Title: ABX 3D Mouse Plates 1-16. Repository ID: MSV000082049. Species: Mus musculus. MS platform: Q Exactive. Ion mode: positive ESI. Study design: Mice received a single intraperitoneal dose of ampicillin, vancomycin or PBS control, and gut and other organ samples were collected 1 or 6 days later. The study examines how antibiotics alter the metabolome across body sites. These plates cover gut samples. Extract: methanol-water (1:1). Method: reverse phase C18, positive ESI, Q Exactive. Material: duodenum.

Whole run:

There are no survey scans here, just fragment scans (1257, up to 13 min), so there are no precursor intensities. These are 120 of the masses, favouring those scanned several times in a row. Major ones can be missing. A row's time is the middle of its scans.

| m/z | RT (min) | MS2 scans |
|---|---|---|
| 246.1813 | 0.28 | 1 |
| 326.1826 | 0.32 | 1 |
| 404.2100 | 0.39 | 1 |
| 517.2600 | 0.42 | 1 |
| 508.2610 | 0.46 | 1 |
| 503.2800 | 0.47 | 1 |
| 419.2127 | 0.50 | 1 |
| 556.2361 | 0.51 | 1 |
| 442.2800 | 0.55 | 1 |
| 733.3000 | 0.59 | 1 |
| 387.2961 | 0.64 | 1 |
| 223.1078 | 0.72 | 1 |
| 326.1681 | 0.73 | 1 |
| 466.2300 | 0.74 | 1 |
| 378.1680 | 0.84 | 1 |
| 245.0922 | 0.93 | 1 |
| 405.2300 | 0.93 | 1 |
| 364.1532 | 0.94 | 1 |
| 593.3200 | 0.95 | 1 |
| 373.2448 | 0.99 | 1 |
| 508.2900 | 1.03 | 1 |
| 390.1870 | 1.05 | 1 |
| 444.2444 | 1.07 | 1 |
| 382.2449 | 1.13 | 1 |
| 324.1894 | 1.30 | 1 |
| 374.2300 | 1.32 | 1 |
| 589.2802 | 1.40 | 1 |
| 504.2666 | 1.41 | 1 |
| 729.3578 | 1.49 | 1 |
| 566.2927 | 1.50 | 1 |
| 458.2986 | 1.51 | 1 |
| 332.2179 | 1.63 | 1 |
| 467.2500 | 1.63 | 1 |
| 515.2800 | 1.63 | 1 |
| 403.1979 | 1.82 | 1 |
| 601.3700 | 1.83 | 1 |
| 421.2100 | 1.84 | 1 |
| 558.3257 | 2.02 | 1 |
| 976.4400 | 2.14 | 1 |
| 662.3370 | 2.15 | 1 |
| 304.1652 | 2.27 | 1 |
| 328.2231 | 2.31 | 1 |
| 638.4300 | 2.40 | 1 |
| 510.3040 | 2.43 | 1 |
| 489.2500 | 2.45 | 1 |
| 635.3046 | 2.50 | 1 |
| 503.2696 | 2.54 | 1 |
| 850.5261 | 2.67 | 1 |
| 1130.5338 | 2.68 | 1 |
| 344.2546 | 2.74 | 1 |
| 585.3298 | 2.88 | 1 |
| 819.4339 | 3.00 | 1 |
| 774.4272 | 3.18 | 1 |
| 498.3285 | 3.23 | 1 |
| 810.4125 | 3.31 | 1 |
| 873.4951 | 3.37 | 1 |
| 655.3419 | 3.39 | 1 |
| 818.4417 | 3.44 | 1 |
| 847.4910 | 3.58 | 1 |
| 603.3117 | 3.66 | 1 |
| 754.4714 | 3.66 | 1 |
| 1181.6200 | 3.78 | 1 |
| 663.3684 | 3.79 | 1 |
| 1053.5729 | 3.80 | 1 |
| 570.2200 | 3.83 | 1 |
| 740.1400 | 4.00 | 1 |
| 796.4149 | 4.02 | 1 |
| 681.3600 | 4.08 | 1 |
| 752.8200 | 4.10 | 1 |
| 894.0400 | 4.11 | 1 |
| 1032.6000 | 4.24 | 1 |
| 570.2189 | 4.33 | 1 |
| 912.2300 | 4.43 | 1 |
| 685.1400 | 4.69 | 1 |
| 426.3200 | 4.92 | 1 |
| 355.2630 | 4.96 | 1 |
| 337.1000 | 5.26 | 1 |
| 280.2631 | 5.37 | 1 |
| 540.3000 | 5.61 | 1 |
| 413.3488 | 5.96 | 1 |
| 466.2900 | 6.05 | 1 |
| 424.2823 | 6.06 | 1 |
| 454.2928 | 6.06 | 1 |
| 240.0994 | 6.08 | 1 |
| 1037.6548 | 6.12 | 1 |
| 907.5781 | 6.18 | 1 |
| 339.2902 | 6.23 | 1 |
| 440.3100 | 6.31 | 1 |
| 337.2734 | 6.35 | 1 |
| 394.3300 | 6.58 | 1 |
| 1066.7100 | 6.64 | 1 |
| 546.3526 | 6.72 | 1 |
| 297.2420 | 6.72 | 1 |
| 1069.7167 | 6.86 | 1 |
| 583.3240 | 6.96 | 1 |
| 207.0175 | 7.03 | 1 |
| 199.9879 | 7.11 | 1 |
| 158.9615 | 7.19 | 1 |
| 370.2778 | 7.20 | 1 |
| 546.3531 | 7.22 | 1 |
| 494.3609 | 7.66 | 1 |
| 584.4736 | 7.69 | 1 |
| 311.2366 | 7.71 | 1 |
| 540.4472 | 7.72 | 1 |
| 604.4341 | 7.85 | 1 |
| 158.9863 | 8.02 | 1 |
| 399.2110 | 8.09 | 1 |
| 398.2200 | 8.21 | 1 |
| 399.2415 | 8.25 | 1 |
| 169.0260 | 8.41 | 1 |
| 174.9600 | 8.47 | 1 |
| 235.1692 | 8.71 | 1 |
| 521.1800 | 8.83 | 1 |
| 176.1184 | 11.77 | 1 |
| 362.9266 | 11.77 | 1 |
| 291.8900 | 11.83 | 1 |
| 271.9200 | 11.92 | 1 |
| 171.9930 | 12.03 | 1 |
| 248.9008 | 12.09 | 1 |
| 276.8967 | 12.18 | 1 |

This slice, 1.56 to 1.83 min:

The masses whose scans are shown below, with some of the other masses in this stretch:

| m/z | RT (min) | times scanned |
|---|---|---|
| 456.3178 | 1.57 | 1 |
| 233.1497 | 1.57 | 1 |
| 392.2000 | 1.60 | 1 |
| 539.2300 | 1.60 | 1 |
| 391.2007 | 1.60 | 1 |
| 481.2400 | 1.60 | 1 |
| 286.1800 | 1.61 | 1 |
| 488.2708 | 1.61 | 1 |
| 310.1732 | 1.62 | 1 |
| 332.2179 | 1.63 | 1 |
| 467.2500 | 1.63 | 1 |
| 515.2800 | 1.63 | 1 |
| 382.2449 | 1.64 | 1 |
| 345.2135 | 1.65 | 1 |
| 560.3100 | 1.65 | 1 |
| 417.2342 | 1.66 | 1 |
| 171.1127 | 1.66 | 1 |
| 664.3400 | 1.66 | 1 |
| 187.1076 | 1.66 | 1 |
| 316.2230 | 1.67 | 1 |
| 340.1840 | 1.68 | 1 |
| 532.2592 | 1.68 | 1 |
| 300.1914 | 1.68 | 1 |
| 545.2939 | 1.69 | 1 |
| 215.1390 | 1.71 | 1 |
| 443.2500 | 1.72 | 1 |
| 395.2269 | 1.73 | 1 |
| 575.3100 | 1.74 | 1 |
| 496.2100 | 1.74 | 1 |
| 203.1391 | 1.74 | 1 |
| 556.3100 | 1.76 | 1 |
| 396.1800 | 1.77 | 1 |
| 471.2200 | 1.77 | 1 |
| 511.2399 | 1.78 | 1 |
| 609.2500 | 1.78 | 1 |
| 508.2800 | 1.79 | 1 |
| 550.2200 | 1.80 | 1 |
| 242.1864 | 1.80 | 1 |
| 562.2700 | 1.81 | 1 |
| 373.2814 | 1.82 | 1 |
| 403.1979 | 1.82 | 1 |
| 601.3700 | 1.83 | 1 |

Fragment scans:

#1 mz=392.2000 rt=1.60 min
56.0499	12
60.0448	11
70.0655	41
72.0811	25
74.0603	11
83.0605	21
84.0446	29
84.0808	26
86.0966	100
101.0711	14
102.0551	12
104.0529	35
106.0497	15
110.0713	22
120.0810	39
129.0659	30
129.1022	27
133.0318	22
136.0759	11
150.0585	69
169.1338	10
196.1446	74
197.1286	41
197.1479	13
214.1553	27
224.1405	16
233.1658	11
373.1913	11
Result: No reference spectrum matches. Tentative formulas, best first: C20H30N3O3S+ 0.48. Low-mass fragments fit 169.1338 C9H17N2O+, 136.0759 C8H10NO+, 129.0659 C5H9N2O2+, 120.0810 C8H10N+, 110.0713 C5H8N3+, 106.0497 C3H8NO3+, 102.0551 C4H8NO2+, 101.0711 C4H9N2O+, 86.0966 C5H12N+, 84.0808 C5H10N+, 84.0446 C4H6NO+, 83.0605 C4H7N2+, 74.0603 C3H8NO+, 72.0811 C4H10N+, 70.0655 C4H8N+, 60.0448 C2H6NO+, 56.0499 C3H6N+. Possible markers: 120.0810 (phenylalanine immonium), 110.0713 (histidine immonium), 86.0966 (leucine or isoleucine immonium).

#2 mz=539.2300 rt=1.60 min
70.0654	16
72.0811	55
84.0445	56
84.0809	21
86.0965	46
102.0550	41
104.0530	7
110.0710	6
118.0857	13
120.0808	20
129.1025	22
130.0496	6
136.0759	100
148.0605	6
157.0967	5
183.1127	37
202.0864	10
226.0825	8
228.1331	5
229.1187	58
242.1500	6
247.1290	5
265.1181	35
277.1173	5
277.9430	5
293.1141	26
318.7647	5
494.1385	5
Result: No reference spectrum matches. No formula scored well. Low-mass fragments fit 148.0605 C5H10NO4+, 136.0759 C8H10NO+, 130.0496 C5H8NO3+, 120.0808 C8H10N+, 110.0710 C5H8N3+, 102.0550 C4H8NO2+, 86.0965 C5H12N+, 84.0809 C5H10N+, 84.0445 C4H6NO+, 72.0811 C4H10N+, 70.0654 C4H8N+. Possible markers: 136.0759 (tyrosine immonium), 120.0808 (phenylalanine immonium), 86.0965 (leucine or isoleucine immonium).

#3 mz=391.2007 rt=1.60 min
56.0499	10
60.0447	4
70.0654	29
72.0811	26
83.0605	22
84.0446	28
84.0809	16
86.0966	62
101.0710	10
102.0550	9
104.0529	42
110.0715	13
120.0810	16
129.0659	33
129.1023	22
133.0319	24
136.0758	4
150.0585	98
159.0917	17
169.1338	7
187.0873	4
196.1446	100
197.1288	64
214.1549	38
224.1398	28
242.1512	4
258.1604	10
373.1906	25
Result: [M+H]+ of C16H30N4O5S; a weak lead is Gln-Leu-Met, CSCCC(NC(=O)C(CC(C)C)NC(=O)C(N)CCC(N)=O)C(=O)O or something close to it. Estimated probability 0.52. Likely class: Polypeptides.
Assigned peaks: 56.0499: C3H6N+; 60.0447: C2H6NO+; 70.0654: C4H8N+; 72.0811: C4H10N+; 83.0605: C4H7N2+; 84.0446: C4H6NO+; 84.0809: C5H10N+; 86.0966: C5H12N+; 101.0710: C4H9N2O+; 102.0550: C4H8NO2+; 104.0529: C4H10NS+; 110.0715: C5H8N3+; 120.0810: C8H10N+; 129.0659: C5H9N2O2+; 133.0319: C5H9O2S+; 136.0758: C8H10NO+; 150.0585: C5H12NO2S+; 159.0917: C10H11N2+; 169.1338: C9H17N2O+; 187.0873: C11H11N2O+; 196.1446: C10H18N3O+ loss of C6H13NO4S; 197.1288: C10H17N2O2+ loss of C6H14N2O3S; 214.1549: C10H20N3O2+ loss of C6H11NO3S; 224.1398: C11H18N3O2+ loss of C5H13NO3S; 258.1604: C15H20N3O+; 373.1906: C16H29N4O4S+ loss of H2O
Structure candidates for C16H30N4O5S [M+H]+, most likely first: Gln-Leu-Met, CSCCC(NC(=O)C(CC(C)C)NC(=O)C(N)CCC(N)=O)C(=O)O, p=0.18; Gln-Ile-Met, CCC(C)C(NC(=O)C(N)CCC(N)=O)C(=O)NC(CCSC)C(=O)O, p=0.14; not listed, p=0.68

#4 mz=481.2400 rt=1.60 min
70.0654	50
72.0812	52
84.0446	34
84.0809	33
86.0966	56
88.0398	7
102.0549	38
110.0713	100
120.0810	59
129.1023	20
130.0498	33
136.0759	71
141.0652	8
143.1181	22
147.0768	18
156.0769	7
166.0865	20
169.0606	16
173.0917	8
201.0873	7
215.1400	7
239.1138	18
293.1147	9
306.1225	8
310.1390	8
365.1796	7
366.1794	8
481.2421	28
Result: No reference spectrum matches. Tentative formulas, best first: C21H33N6O7+ 0.16. Low-mass fragments fit 173.0917 C7H13N2O3+, 169.0606 C7H9N2O3+, 156.0769 C6H10N3O2+, 147.0768 C5H11N2O3+, 143.1181 C7H15N2O+, 136.0759 C8H10NO+, 130.0498 C5H8NO3+, 120.0810 C8H10N+, 110.0713 C5H8N3+, 102.0549 C4H8NO2+, 88.0398 C3H6NO2+, 86.0966 C5H12N+, 84.0809 C5H10N+, 84.0446 C4H6NO+, 72.0812 C4H10N+, 70.0654 C4H8N+. Possible markers: 136.0759 (tyrosine immonium), 120.0810 (phenylalanine immonium), 110.0713 (histidine immonium).

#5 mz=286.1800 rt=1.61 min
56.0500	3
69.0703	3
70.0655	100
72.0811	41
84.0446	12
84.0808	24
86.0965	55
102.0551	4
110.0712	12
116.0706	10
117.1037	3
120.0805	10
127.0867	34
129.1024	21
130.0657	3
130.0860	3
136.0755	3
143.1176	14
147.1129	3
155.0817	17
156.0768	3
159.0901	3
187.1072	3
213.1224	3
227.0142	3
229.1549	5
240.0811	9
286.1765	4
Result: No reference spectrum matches. Tentative formulas, best first: C18H24NO2+ 0.52. The first would be C18H23NO2 as [M+H]+. Assuming C18H24NO2+: peaks explained: 120.0805 C8H10N+, 116.0706 C5H10NO2+, 86.0965 C5H12N+, 84.0808 C5H10N+, 84.0446 C4H6NO+, 72.0811 C4H10N+, 70.0655 C4H8N+.

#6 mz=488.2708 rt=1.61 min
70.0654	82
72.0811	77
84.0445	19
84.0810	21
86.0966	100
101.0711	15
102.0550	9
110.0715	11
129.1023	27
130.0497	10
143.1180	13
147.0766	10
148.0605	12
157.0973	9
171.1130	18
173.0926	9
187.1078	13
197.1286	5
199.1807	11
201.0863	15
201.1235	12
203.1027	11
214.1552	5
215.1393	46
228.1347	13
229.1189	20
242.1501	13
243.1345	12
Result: Tentative composition C21H38N5O8+. Estimated probability 0.68.
Assigned peaks: 70.0654: C4H8N+; 72.0811: C4H10N+; 84.0445: C4H6NO+; 84.0810: C5H10N+; 86.0966: C5H12N+; 101.0711: C4H9N2O+; 102.0550: C4H8NO2+; 110.0715: C5H8N3+; 130.0497: C5H8NO3+; 143.1180: C7H15N2O+; 147.0766: C5H11N2O3+; 148.0605: C5H10NO4+; 157.0973: C7H13N2O2+; 171.1130: C8H15N2O2+; 173.0926: C7H13N2O3+; 187.1078: C8H15N2O3+; 197.1286: C10H17N2O2+; 199.1807: C11H23N2O+; 201.0863: C8H13N2O4+; 201.1235: C9H17N2O3+; 203.1027: C8H15N2O4+; 214.1552: C10H20N3O2+; 215.1393: C10H19N2O3+; 228.1347: C10H18N3O3+; 229.1189: C10H17N2O4+; 242.1501: C11H20N3O3+; 243.1345: C11H19N2O4+

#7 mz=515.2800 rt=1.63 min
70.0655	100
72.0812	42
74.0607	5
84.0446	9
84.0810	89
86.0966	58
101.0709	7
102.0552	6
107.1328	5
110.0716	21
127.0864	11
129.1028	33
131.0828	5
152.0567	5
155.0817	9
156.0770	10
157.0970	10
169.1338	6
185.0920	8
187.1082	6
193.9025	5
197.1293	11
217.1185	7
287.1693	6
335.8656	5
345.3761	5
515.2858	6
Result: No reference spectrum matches. No formula scored well. Low-mass fragments fit 169.1338 C9H17N2O+, 157.0970 C7H13N2O2+, 156.0770 C6H10N3O2+, 155.0817 C7H11N2O2+, 127.0864 C6H11N2O+, 110.0716 C5H8N3+, 102.0552 C4H8NO2+, 101.0709 C4H9N2O+, 86.0966 C5H12N+, 84.0810 C5H10N+, 84.0446 C4H6NO+, 74.0607 C3H8NO+, 72.0812 C4H10N+, 70.0655 C4H8N+. Possible markers: 110.0716 (histidine immonium), 86.0966 (leucine or isoleucine immonium), 84.0810 (lysine or pipecolate immonium).

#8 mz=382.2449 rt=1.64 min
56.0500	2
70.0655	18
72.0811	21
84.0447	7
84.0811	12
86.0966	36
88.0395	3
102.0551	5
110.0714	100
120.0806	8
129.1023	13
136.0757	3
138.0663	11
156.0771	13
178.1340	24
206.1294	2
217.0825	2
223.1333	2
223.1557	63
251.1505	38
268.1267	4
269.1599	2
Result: [M+H]+ of C18H31N5O4; a weak lead is CCC(C)C(NC(=O)C(Cc1cnc[nH]1)NC(=O)C(N)CC(C)C)C(=O)O or something close to it. Estimated probability 0.52. Likely class: Polypeptides.
Assigned peaks: 70.0655: C4H8N+; 72.0811: C4H10N+; 84.0447: C4H6NO+; 84.0811: C5H10N+; 86.0966: C5H12N+; 102.0551: C4H8NO2+; 110.0714: C5H8N3+; 120.0806: C8H10N+; 138.0663: C6H8N3O+; 156.0771: C6H10N3O2+; 178.1340: C10H16N3+; 223.1557: C11H19N4O+ loss of C7H13NO3; 251.1505: C12H19N4O2+ loss of C6H13NO2

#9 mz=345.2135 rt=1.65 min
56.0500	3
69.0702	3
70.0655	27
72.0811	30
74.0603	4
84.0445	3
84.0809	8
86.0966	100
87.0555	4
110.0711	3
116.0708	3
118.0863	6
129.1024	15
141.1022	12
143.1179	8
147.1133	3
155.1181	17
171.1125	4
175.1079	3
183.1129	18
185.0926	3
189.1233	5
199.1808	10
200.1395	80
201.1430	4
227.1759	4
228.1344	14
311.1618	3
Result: [M+H]+ of C15H28N4O5; a weak lead is Asn-Ile-Val, CCC(C)C(NC(=O)C(N)CC(N)=O)C(=O)NC(C(=O)O)C(C)C or something close to it. Estimated probability 0.52.
Assigned peaks: 70.0655: C4H8N+; 72.0811: C4H10N+; 84.0809: C5H10N+; 86.0966: C5H12N+; 118.0863: C5H12NO2+; 141.1022: C7H13N2O+; 143.1179: C7H15N2O+; 155.1181: C8H15N2O+ loss of C7H14N2O4; 183.1129: C9H15N2O2+ loss of C6H14N2O3; 189.1233: C8H17N2O3+ loss of C7H12N2O2; 199.1808: C11H23N2O+ loss of C4H6N2O4; 200.1395: C9H18N3O2+ loss of C6H11NO3; 228.1344: C10H18N3O3+ loss of C5H11NO2
Structure candidates for C15H28N4O5 [M+H]+, most likely first: Asn-Ile-Val, CCC(C)C(NC(=O)C(N)CC(N)=O)C(=O)NC(C(=O)O)C(C)C, p=0.29; Asn-Leu-Val, CC(C)CC(NC(=O)C(N)CC(N)=O)C(=O)NC(C(=O)O)C(C)C, p=0.07; not listed, p=0.64

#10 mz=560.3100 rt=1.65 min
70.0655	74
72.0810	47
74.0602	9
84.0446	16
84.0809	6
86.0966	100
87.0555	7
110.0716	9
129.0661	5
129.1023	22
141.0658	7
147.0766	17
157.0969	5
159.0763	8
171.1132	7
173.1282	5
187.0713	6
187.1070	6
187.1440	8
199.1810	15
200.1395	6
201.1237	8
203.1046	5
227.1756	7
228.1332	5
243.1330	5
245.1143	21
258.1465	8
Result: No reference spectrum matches. No formula scored well. Low-mass fragments fit 171.1132 C8H15N2O2+, 159.0763 C6H11N2O3+, 147.0766 C5H11N2O3+, 141.0658 C6H9N2O2+, 110.0716 C5H8N3+, 87.0555 C3H7N2O+, 86.0966 C5H12N+, 84.0809 C5H10N+, 84.0446 C4H6NO+, 74.0602 C3H8NO+, 72.0810 C4H10N+, 70.0655 C4H8N+. Possible markers: 86.0966 (leucine or isoleucine immonium), 84.0446 (glutamate or glutamine fragment), 70.0655 (proline immonium).

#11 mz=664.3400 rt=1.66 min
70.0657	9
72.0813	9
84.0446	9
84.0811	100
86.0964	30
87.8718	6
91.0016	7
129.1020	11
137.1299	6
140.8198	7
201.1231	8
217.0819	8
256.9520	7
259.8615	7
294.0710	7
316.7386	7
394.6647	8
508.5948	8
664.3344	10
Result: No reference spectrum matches. No formula scored well. Low-mass fragments fit 86.0964 C5H12N+, 84.0811 C5H10N+, 84.0446 C4H6NO+, 72.0813 C4H10N+, 70.0657 C4H8N+. Possible markers: 86.0964 (leucine or isoleucine immonium), 84.0811 (lysine or pipecolate immonium).

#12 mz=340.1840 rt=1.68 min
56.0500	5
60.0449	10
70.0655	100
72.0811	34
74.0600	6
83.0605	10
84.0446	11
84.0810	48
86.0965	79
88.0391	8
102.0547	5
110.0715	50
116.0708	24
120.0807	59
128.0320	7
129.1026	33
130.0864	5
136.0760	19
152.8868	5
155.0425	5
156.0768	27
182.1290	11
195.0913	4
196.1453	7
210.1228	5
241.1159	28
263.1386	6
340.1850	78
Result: Ion C14H27N3NaO5+, likely [M+Na]+ of C14H27N3O5; structure open. Estimated probability 0.73.
Assigned peaks: 56.0500: C3H6N+; 60.0449: C2H6NO+; 70.0655: C4H8N+; 72.0811: C4H10N+; 74.0600: C3H8NO+; 83.0605: C4H7N2+; 84.0446: C4H6NO+; 84.0810: C5H10N+; 86.0965: C5H12N+; 88.0391: C3H6NO2+; 102.0547: C4H8NO2+; 110.0715: C5H8N3+; 116.0708: C5H10NO2+; 120.0807: C8H10N+; 128.0320: C3H7NNaO3+; 130.0864: C6H12NO2+; 136.0760: C8H10NO+; 155.0425: C4H8N2NaO3+ loss of C10H19NO2; 156.0768: C6H10N3O2+ loss of C8H17NaO3; 182.1290: C9H16N3O+ loss of C5H11NaO4; 196.1453: C10H18N3O+ loss of C4H9NaO4; 241.1159: C9H18N2NaO4+ loss of C5H9NO; 263.1386: C14H19N2O3+; 340.1850: C14H27N3NaO5+ (precursor)

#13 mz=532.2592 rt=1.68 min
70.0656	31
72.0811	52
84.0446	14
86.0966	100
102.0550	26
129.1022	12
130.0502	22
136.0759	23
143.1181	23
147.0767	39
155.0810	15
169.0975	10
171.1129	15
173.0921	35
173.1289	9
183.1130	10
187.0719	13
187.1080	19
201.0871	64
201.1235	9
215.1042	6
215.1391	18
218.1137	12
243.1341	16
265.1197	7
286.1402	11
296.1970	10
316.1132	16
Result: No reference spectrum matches. No formula scored well. Low-mass fragments fit 173.1289 C8H17N2O2+, 173.0921 C7H13N2O3+, 171.1129 C8H15N2O2+, 169.0975 C8H13N2O2+, 147.0767 C5H11N2O3+, 143.1181 C7H15N2O+, 136.0759 C8H10NO+, 130.0502 C5H8NO3+, 102.0550 C4H8NO2+, 86.0966 C5H12N+, 84.0446 C4H6NO+, 72.0811 C4H10N+, 70.0656 C4H8N+. Possible markers: 136.0759 (tyrosine immonium), 86.0966 (leucine or isoleucine immonium), 70.0656 (proline immonium).

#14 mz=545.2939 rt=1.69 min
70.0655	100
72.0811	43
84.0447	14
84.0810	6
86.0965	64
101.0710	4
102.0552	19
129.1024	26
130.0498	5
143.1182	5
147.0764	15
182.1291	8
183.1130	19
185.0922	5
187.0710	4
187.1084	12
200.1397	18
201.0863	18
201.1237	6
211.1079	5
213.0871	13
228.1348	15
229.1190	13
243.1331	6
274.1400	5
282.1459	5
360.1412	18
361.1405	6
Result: Ion C23H41N6O9+, likely [M+H]+ of C23H40N6O9; structure open. A better scan would help confirm this. Estimated probability 0.73.
Assigned peaks: 70.0655: C4H8N+; 72.0811: C4H10N+; 84.0447: C4H6NO+; 84.0810: C5H10N+; 86.0965: C5H12N+; 101.0710: C4H9N2O+; 102.0552: C4H8NO2+; 130.0498: C5H8NO3+; 143.1182: C7H15N2O+; 147.0764: C5H11N2O3+; 182.1291: C9H16N3O+; 183.1130: C9H15N2O2+; 185.0922: C8H13N2O3+; 187.0710: C7H11N2O4+; 187.1084: C8H15N2O3+; 200.1397: C9H18N3O2+; 201.0863: C8H13N2O4+; 201.1237: C9H17N2O3+; 211.1079: C10H15N2O3+; 213.0871: C9H13N2O4+; 228.1348: C10H18N3O3+; 274.1400: C11H20N3O5+; 282.1459: C13H20N3O4+; 360.1412: C14H22N3O8+ loss of C9H19N3O

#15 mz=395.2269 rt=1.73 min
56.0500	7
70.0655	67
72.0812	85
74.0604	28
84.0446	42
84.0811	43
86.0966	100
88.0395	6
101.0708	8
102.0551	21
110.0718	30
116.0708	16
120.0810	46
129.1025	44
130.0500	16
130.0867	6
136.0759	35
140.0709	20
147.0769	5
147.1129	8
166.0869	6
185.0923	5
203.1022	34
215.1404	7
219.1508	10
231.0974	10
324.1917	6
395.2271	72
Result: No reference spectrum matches. No formula scored well. Low-mass fragments fit 166.0869 C9H12NO2+, 147.1129 C6H15N2O2+, 147.0769 C5H11N2O3+, 140.0709 C7H10NO2+, 136.0759 C8H10NO+, 130.0867 C6H12NO2+, 130.0500 C5H8NO3+, 120.0810 C8H10N+, 116.0708 C5H10NO2+, 102.0551 C4H8NO2+, 101.0708 C4H9N2O+, 88.0395 C3H6NO2+, 86.0966 C5H12N+, 84.0811 C5H10N+, 84.0446 C4H6NO+, 74.0604 C3H8NO+, 72.0812 C4H10N+, 70.0655 C4H8N+, 56.0500 C3H6N+. Possible markers: 136.0759 (tyrosine immonium), 120.0810 (phenylalanine immonium), 86.0966 (leucine or isoleucine immonium).

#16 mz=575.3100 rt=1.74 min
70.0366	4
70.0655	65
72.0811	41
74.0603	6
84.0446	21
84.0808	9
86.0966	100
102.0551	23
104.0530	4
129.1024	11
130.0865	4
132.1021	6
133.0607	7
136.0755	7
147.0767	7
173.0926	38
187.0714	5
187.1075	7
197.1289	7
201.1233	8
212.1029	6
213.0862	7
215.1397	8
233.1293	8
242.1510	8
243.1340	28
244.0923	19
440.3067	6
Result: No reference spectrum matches. No formula scored well. Low-mass fragments fit 173.0926 C7H13N2O3+, 147.0767 C5H11N2O3+, 136.0755 C8H10NO+, 132.1021 C6H14NO2+, 102.0551 C4H8NO2+, 86.0966 C5H12N+, 84.0808 C5H10N+, 84.0446 C4H6NO+, 74.0603 C3H8NO+, 72.0811 C4H10N+, 70.0655 C4H8N+. Possible markers: 86.0966 (leucine or isoleucine immonium), 84.0446 (glutamate or glutamine fragment), 70.0655 (proline immonium).

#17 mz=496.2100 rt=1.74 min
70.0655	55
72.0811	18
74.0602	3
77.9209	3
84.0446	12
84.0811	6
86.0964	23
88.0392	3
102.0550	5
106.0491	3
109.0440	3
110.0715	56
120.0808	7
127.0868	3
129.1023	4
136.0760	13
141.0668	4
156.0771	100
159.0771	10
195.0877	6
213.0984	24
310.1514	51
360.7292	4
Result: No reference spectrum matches. No formula scored well. Low-mass fragments fit 159.0771 C6H11N2O3+, 156.0771 C6H10N3O2+, 136.0760 C8H10NO+, 120.0808 C8H10N+, 110.0715 C5H8N3+, 86.0964 C5H12N+, 84.0811 C5H10N+, 84.0446 C4H6NO+, 72.0811 C4H10N+, 70.0655 C4H8N+. Possible markers: 110.0715 (histidine immonium), 86.0964 (leucine or isoleucine immonium), 70.0655 (proline immonium).

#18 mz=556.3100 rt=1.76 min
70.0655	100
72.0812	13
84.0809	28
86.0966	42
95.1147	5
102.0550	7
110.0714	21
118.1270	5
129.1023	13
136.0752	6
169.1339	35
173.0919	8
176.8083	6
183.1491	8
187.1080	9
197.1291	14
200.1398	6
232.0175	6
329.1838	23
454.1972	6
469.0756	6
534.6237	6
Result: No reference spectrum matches. No formula scored well. Low-mass fragments fit 173.0919 C7H13N2O3+, 169.1339 C9H17N2O+, 110.0714 C5H8N3+, 102.0550 C4H8NO2+, 86.0966 C5H12N+, 84.0809 C5H10N+, 72.0812 C4H10N+, 70.0655 C4H8N+. Possible markers: 110.0714 (histidine immonium), 86.0966 (leucine or isoleucine immonium), 84.0809 (lysine or pipecolate immonium).

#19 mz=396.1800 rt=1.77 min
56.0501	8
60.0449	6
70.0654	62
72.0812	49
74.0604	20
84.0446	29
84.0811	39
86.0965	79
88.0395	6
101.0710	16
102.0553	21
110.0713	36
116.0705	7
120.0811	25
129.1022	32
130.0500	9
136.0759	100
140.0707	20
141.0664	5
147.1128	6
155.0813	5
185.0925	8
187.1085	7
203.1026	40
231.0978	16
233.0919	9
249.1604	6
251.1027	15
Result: Tentative composition C15H30N3O7S+. Another ion of the same compound would help confirm this. Estimated probability 0.77.
Assigned peaks: 56.0501: C3H6N+; 60.0449: C2H6NO+; 70.0654: C4H8N+; 72.0812: C4H10N+; 74.0604: C3H8NO+; 84.0446: C4H6NO+; 84.0811: C5H10N+; 86.0965: C5H12N+; 88.0395: C3H6NO2+; 101.0710: C4H9N2O+; 102.0553: C4H8NO2+; 110.0713: C5H8N3+; 116.0705: C5H10NO2+; 120.0811: C8H10N+; 130.0500: C5H8NO3+; 136.0759: C8H10NO+; 140.0707: C7H10NO2+; 141.0664: C6H9N2O2+; 147.1128: C6H15N2O2+; 155.0813: C7H11N2O2+; 185.0925: C8H13N2O3+; 187.1085: C8H15N2O3+; 203.1026: C8H15N2O4+ loss of C7H15NO3S; 231.0978: C9H15N2O5+ loss of C6H15NO2S; 233.0919: C12H13N2O3+; 249.1604: C14H21N2O2+; 251.1027: C12H15N2O4+

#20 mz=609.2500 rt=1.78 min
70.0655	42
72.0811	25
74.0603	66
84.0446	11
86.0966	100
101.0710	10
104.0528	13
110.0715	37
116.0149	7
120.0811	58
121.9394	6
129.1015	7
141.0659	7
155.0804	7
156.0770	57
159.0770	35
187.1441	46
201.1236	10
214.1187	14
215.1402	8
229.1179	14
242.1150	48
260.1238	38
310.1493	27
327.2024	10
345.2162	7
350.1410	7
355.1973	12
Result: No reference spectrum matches. No formula scored well. Low-mass fragments fit 159.0770 C6H11N2O3+, 156.0770 C6H10N3O2+, 141.0659 C6H9N2O2+, 120.0811 C8H10N+, 110.0715 C5H8N3+, 101.0710 C4H9N2O+, 86.0966 C5H12N+, 84.0446 C4H6NO+, 74.0603 C3H8NO+, 72.0811 C4H10N+, 70.0655 C4H8N+. Possible markers: 120.0811 (phenylalanine immonium), 110.0715 (histidine immonium), 86.0966 (leucine or isoleucine immonium).

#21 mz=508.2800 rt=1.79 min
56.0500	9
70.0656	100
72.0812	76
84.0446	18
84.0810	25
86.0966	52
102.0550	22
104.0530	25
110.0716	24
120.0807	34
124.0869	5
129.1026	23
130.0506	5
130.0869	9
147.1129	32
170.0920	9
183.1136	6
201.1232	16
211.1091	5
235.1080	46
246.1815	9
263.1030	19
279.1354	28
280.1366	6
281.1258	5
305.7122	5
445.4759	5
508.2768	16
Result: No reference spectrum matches. Tentative formulas, best first: C29H38N3O5+ 0.30. Low-mass fragments fit 170.0920 C7H12N3O2+, 147.1129 C6H15N2O2+, 130.0869 C6H12NO2+, 120.0807 C8H10N+, 110.0716 C5H8N3+, 102.0550 C4H8NO2+, 86.0966 C5H12N+, 84.0810 C5H10N+, 84.0446 C4H6NO+, 72.0812 C4H10N+, 70.0656 C4H8N+, 56.0500 C3H6N+. Possible markers: 120.0807 (phenylalanine immonium), 110.0716 (histidine immonium), 86.0966 (leucine or isoleucine immonium).

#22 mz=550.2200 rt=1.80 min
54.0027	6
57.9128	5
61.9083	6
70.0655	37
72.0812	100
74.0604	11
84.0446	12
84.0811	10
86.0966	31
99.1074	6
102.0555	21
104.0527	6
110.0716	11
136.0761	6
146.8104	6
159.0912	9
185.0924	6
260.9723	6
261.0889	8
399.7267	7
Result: Tentative composition C21H36N5O10S+. A better scan would help confirm this. Estimated probability 0.74.
Assigned peaks: 70.0655: C4H8N+; 72.0812: C4H10N+; 74.0604: C3H8NO+; 84.0446: C4H6NO+; 84.0811: C5H10N+; 86.0966: C5H12N+; 102.0555: C4H8NO2+; 104.0527: C4H10NS+; 110.0716: C5H8N3+; 136.0761: C8H10NO+; 159.0912: C10H11N2+; 185.0924: C8H13N2O3+

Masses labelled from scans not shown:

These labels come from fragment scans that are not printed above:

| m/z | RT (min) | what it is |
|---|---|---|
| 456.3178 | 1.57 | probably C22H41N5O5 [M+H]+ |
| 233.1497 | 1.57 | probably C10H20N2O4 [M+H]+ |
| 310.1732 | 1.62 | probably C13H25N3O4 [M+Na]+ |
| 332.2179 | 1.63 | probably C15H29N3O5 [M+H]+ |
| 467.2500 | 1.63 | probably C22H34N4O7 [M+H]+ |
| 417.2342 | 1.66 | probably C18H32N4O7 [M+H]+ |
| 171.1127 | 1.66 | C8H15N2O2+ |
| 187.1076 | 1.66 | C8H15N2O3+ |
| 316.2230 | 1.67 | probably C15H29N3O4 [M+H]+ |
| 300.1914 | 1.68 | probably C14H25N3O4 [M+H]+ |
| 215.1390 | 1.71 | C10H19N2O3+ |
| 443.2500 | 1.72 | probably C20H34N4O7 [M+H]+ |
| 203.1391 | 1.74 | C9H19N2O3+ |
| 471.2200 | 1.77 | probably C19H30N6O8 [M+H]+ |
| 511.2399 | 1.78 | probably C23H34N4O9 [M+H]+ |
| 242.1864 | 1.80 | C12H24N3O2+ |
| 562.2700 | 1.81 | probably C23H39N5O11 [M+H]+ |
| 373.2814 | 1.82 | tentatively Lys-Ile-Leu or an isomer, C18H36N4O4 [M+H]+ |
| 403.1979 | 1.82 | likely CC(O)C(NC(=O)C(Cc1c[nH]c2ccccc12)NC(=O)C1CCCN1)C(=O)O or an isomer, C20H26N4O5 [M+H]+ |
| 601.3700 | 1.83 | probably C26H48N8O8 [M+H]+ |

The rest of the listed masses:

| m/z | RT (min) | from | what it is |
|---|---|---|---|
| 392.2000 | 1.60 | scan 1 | no label |
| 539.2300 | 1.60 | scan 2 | no label |
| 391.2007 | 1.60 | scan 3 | tentatively Gln-Leu-Met or an isomer, C16H30N4O5S [M+H]+ |
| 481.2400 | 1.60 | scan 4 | no label |
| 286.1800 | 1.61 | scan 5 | no label |
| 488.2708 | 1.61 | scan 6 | tentatively C21H38N5O8+ |
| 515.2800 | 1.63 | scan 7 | no label |
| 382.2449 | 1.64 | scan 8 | tentatively CCC(C)C(NC(=O)C(Cc1cnc[nH]1)NC(=O)C(N)CC(C)C)C(=O)O or an isomer, C18H31N5O4 [M+H]+ |
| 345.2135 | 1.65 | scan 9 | tentatively Asn-Ile-Val or an isomer, C15H28N4O5 [M+H]+ |
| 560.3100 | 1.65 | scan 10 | no label |
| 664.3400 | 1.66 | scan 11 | no label |
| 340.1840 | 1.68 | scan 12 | probably C14H27N3O5 [M+Na]+ |
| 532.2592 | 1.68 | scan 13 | no label |
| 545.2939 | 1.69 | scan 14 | probably C23H40N6O9 [M+H]+ |
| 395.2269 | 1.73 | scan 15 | no label |
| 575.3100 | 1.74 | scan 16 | no label |
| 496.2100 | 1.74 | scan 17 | no label |
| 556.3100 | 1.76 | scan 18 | no label |
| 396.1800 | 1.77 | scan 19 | tentatively C15H30N3O7S+ |
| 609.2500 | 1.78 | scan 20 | no label |
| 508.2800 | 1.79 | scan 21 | no label |
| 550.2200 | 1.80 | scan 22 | tentatively C21H36N5O10S+ |